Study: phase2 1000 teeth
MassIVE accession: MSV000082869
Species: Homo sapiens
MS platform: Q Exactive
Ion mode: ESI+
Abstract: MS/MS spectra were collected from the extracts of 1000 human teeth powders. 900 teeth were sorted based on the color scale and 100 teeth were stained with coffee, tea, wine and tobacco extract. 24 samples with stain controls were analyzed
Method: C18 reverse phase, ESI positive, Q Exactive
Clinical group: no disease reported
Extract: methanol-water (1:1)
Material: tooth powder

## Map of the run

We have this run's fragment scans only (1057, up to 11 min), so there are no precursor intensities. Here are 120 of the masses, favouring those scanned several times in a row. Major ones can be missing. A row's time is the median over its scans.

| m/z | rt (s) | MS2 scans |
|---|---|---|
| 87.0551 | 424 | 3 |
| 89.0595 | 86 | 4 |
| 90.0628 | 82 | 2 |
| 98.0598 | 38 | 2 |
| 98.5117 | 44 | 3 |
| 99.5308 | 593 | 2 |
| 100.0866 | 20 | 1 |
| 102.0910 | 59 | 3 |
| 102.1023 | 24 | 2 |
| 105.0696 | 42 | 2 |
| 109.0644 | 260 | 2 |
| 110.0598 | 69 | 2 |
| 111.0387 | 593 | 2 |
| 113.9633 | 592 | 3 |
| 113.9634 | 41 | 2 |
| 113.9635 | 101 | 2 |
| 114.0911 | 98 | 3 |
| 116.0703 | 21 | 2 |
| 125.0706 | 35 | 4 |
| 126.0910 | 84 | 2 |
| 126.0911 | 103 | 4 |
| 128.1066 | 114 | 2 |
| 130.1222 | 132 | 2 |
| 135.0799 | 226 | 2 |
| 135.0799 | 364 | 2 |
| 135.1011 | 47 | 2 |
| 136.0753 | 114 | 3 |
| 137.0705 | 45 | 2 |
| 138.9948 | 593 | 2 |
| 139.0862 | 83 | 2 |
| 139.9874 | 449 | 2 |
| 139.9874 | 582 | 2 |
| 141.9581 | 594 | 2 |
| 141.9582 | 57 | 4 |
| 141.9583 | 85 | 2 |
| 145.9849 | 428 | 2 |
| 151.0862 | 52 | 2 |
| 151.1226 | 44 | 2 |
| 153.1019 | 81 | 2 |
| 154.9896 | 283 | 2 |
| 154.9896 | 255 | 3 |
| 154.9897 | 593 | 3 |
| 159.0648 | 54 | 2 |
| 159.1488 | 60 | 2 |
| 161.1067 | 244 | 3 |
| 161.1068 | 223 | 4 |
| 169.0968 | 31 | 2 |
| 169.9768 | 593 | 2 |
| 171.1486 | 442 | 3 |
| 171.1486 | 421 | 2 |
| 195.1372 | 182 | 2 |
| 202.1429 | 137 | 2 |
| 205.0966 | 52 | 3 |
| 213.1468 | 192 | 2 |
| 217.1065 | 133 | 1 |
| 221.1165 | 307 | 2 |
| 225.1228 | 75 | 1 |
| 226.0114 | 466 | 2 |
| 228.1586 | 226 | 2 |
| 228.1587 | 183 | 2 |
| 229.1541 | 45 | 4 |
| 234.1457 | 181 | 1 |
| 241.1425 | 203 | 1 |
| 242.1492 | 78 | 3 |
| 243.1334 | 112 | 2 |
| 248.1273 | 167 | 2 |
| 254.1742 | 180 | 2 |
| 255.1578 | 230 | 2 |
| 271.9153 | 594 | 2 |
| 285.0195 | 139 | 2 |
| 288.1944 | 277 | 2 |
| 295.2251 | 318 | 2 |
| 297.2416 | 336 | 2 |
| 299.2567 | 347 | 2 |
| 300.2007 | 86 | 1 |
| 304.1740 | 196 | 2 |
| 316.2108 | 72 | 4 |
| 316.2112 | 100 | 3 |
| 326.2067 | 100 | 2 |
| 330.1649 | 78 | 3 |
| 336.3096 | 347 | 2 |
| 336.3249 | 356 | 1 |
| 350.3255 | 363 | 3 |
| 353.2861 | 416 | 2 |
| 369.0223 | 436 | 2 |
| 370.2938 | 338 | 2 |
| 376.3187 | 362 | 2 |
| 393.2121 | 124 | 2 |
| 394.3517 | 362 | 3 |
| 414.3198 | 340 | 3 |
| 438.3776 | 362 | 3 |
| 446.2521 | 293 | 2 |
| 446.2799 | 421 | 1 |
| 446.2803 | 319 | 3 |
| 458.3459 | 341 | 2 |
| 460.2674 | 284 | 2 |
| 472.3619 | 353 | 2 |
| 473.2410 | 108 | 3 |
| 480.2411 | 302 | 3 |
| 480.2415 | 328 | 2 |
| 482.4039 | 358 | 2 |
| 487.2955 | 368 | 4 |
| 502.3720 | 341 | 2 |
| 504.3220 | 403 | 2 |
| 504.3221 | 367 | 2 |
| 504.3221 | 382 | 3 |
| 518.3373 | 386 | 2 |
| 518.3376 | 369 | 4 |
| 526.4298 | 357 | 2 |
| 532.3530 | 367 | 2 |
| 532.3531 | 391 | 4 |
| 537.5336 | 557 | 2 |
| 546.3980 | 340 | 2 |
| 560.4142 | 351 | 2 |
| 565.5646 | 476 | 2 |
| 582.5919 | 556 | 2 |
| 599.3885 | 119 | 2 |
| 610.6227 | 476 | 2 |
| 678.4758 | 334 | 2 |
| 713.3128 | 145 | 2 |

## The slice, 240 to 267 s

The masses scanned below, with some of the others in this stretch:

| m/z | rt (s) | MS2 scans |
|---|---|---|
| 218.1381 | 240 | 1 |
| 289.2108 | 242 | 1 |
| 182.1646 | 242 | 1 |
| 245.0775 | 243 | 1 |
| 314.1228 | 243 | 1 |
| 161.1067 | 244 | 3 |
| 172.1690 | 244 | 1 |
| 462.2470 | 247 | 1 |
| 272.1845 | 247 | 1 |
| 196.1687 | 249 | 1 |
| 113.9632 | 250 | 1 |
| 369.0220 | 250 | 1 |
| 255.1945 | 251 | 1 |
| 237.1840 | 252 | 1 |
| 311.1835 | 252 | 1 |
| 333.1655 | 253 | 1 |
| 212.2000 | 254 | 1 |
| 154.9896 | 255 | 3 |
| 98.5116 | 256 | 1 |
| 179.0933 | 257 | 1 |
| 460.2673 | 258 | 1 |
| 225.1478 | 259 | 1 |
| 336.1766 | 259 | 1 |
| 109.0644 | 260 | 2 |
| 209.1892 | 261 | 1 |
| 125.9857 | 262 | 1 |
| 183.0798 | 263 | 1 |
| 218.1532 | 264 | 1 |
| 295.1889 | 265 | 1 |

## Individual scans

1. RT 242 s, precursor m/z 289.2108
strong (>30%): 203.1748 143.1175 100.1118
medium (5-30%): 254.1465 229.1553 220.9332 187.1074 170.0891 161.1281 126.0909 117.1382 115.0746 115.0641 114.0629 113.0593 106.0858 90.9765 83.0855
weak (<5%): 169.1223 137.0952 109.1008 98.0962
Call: Ion C14H29N2O4+, likely [M+H]+ of C14H28N2O4; structure open.
Peak assignments: 83.0855 C6H11+; 100.1118 C6H14N+; 106.0858 C4H12NO2+; 113.0593 C6H9O2+; 115.0746 C6H11O2+; 117.1382 C6H17N2+; 126.0909 C7H12NO+; 143.1175 C7H15N2O+; 161.1281 C7H17N2O2+; 187.1074 C8H15N2O3+; 203.1748 C10H23N2O2+
Ranked candidates for C14H28N2O4 [M+H]+: CC(C)OC(=O)NCCCCCCNC(=O)OC(C)C 0.19; other 0.81

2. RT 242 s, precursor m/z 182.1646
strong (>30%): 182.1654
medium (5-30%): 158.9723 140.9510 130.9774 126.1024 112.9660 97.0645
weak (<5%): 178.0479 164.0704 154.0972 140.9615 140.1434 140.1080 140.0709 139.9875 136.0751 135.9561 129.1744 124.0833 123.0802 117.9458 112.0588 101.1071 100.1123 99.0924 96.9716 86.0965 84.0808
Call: Best ion formula, uncertain: C10H20N3+. This spectrum alone may not be enough to confirm it.

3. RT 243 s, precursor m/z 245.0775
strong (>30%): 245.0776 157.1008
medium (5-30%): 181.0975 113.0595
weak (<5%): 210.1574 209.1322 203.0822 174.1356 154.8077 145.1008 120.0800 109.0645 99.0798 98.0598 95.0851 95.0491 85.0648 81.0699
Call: Best ion formula, uncertain: C12H14NaO4+. This scan alone may not settle the call.
Peak assignments: 81.0699 C6H9+; 85.0648 C5H9O+; 95.0491 C6H7O+; 95.0851 C7H11+; 99.0798 C6H11O+; 109.0645 C7H9O+; 113.0595 C6H9O2+; 245.0776 C12H14NaO4+ precursor

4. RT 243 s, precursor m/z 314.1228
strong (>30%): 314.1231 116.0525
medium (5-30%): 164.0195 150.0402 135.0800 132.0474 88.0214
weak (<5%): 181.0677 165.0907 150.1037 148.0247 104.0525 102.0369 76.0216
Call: Ranked ion formulas (unconfirmed): C15H24NO2S2+, score 0.81. Top candidate: [M+H]+ of C15H23NO2S2. Assuming C15H24NO2S2+: fragment formulas: 181.0677 C10H13OS+, 165.0907 C10H13O2+, 164.0195 C5H10NOS2+, 150.0402 C5H12NS2+, 135.0800 C9H11O+, 132.0474 C5H10NOS+, 116.0525 C5H10NS+, 88.0214 C3H6NS+.

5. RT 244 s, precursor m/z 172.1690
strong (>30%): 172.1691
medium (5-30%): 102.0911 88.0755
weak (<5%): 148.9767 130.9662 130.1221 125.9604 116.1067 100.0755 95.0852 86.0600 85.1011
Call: Ion C10H22NO+, likely [M+H]+ of C10H21NO; structure open.
Peak assignments: 85.1011 C6H13+; 88.0755 C4H10NO+; 100.0755 C5H10NO+; 102.0911 C5H12NO+; 116.1067 C6H14NO+; 172.1691 C10H22NO+ precursor
Ranked candidates for C10H21NO [M+H]+: Decanamide, CCCCCCCCCC(N)=O 0.12; N,N-Dimethyloctanamide, CCCCCCCC(=O)N(C)C 0.07; other 0.81

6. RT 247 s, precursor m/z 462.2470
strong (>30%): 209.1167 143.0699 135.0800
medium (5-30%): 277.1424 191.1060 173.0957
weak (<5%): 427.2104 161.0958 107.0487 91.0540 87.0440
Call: Ion formula C25H36NO7+; adduct and structure open. Class: Benzene and substituted derivatives.
Peak assignments: 87.0440 C4H7O2+; 135.0800 C9H11O+; 143.0699 C7H11O3+; 173.0957 C12H13O+; 191.1060 C12H15O2+; 209.1167 C12H17O3+; 277.1424 C16H21O4+

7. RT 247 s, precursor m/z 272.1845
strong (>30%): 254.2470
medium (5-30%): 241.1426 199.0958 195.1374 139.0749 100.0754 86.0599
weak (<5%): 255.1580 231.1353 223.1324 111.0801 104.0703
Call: Ion formula C14H26NO4+; adduct and structure open. This scan alone may not settle the call. Some main peaks are unassigned, so the spectrum may be mixed.

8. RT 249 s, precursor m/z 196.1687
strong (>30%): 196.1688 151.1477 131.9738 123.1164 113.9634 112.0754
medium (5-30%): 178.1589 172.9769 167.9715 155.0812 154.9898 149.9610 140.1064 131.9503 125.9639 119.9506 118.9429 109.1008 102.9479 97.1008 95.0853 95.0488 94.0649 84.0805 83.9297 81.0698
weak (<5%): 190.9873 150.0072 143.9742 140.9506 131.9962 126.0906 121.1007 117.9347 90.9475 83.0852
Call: Best ion formula, uncertain: C12H22NO+.

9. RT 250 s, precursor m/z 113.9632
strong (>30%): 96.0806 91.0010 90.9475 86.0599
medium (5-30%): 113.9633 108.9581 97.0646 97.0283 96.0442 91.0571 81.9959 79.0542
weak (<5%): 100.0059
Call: Unassigned.

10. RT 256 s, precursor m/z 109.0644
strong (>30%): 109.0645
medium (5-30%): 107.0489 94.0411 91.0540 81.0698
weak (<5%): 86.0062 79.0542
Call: Ion C7H9O+, likely [M+H]+ of C7H8O; structure open. Class: Phenols.
Peak assignments: 79.0542 C6H7+; 81.0698 C6H9+; 91.0540 C7H7+; 94.0411 C6H6O+•; 109.0645 C7H9O+ precursor
Ranked candidates for C7H8O [M+H]+: O-Cresol, Cc1ccccc1O 0.16; p-cresol, Cc1ccc(O)cc1 0.06; Cc1cccc(O)c1 0.04; other 0.74

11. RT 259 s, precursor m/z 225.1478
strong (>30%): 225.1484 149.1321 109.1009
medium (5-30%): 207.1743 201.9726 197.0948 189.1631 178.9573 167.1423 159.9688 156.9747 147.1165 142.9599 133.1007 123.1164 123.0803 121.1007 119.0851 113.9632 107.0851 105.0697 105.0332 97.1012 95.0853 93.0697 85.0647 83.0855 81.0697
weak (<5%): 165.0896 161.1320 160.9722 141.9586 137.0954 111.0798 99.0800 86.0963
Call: Ion C13H21O3+, likely [M+H]+ of C13H20O3; structure open.
Peak assignments: 81.0697 C6H9+; 83.0855 C6H11+; 85.0647 C5H9O+; 93.0697 C7H9+; 95.0853 C7H11+; 97.1012 C7H13+; 105.0332 C7H5O+; 105.0697 C8H9+; 107.0851 C8H11+; 109.1009 C8H13+; 119.0851 C9H11+; 121.1007 C9H13+; 123.0803 C8H11O+; 123.1164 C9H15+; 133.1007 C10H13+; 147.1165 C11H15+; 149.1321 C11H17+; 167.1423 C11H19O+; 225.1484 C13H21O3+ precursor

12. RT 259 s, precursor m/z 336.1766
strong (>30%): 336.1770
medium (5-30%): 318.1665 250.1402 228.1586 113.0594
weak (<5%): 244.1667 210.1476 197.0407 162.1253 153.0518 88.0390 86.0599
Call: Ion C16H27NNaO5+, likely [M+Na]+ of C16H27NO5; structure open.
Peak assignments: 86.0599 C4H8NO+; 88.0390 C3H6NO2+; 113.0594 C6H9O2+; 153.0518 C6H10NaO3+; 197.0407 C7H10NaO5+; 210.1476 C12H20NO2+; 228.1586 C12H22NO3+; 250.1402 C12H21NNaO3+; 318.1665 C16H25NNaO4+; 336.1770 C16H27NNaO5+ precursor

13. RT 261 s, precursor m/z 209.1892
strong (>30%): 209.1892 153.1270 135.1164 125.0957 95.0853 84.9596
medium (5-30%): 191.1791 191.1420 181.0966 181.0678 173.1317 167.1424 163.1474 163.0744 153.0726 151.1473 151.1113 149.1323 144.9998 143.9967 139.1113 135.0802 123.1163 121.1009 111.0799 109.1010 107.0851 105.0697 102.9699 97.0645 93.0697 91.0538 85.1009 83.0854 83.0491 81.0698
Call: Ion formula C14H25O+; adduct and structure open.
Peak assignments: 81.0698 C6H9+; 83.0491 C5H7O+; 83.0854 C6H11+; 85.1009 C6H13+; 91.0538 C7H7+; 93.0697 C7H9+; 95.0853 C7H11+; 97.0645 C6H9O+; 105.0697 C8H9+; 107.0851 C8H11+; 109.1010 C8H13+; 111.0799 C7H11O+; 121.1009 C9H13+; 123.1163 C9H15+; 125.0957 C8H13O+; 135.1164 C10H15+; 139.1113 C9H15O+; 149.1323 C11H17+; 151.1113 C10H15O+; 151.1473 C11H19+; 153.1270 C10H17O+; 163.1474 C12H19+; 167.1424 C11H19O+; 191.1791 C14H23+; 209.1892 C14H25O+ precursor

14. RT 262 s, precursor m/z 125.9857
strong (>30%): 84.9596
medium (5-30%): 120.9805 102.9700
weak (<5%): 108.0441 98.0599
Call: Likely calcium adduct ion: CaC3H4NO2+.

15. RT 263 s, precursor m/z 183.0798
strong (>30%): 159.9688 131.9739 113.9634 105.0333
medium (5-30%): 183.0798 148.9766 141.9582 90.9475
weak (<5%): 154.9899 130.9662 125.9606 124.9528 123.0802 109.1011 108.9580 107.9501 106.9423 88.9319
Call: Likely Benzophenone, O=C(c1ccccc1)c1ccccc1 (C13H10O, [M+H]+). Some main peaks are unassigned, so the spectrum may be mixed.

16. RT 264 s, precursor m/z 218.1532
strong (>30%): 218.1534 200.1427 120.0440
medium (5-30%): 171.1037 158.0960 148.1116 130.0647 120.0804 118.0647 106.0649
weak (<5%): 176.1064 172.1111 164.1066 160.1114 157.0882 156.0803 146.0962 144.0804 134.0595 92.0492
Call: Ion C14H20NO+, likely [M+H]+ of C14H19NO; structure open.
Peak assignments: 106.0649 C7H8N+; 118.0647 C8H8N+; 120.0440 C7H6NO+; 120.0804 C8H10N+; 130.0647 C9H8N+; 148.1116 C10H14N+; 156.0803 C11H10N+; 158.0960 C11H12N+; 171.1037 C12H13N+•; 200.1427 C14H18N+; 218.1534 C14H20NO+ precursor

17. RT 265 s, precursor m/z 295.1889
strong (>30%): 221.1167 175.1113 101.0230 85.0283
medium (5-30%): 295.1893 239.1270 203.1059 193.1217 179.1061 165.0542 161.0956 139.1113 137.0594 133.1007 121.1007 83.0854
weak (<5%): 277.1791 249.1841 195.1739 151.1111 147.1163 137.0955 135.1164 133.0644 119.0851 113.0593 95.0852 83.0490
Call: Ion C17H27O4+, likely [M+H]+ of C17H26O4; structure open.
Peak assignments: 83.0854 C6H11+; 85.0283 C4H5O2+; 101.0230 C4H5O3+; 119.0851 C9H11+; 121.1007 C9H13+; 133.1007 C10H13+; 137.0594 C8H9O2+; 139.1113 C9H15O+; 161.0956 C11H13O+; 165.0542 C9H9O3+; 175.1113 C12H15O+; 179.1061 C11H15O2+; 193.1217 C12H17O2+; 195.1739 C13H23O+; 221.1167 C13H17O3+; 239.1270 C13H19O4+; 249.1841 C16H25O2+; 295.1893 C17H27O4+ precursor

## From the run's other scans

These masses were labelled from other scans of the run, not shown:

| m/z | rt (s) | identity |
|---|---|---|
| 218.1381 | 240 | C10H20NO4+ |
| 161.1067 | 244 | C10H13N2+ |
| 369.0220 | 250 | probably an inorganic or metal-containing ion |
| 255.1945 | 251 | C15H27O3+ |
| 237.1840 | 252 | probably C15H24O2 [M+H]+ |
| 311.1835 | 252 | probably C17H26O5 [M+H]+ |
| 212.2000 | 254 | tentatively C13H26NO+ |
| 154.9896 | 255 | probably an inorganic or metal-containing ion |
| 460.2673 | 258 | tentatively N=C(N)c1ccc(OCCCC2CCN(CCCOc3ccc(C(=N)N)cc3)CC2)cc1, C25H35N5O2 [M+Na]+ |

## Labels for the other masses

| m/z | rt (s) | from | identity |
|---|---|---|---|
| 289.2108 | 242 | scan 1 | probably C14H28N2O4 [M+H]+ |
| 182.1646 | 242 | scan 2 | tentatively C10H20N3+ |
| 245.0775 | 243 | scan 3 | tentatively C12H14NaO4+ |
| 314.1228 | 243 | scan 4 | not assigned |
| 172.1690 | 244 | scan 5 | probably C10H21NO [M+H]+ |
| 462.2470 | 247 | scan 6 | C25H36NO7+ |
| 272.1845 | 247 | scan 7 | probably C14H26NO4+ (the spectrum may be mixed) |
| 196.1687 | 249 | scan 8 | tentatively C12H22NO+ |
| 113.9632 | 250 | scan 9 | not assigned |
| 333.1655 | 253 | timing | probably [M+Na]+ of the molecule that gives 311.1835 (C17H26O5) |
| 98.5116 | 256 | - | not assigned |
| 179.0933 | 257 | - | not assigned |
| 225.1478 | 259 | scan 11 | probably C13H20O3 [M+H]+ |
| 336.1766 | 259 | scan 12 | probably C16H27NO5 [M+Na]+ |
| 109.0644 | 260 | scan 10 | probably C7H8O [M+H]+ |
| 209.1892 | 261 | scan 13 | C14H25O+ |
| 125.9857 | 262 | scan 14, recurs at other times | probably a calcium adduct ion (perhaps background, or a peak's tail) |
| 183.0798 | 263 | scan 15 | likely Benzophenone, C13H10O [M+H]+ (the spectrum may be mixed), usually a lab contaminant |
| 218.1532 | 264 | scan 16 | probably C14H19NO [M+H]+ |
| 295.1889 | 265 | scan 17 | probably C17H26O4 [M+H]+ |

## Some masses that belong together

- At 252 s, 2 masses probably come from one molecule, C17H26O5: 311.1835 [M+H]+ and 333.1655 [M+Na]+.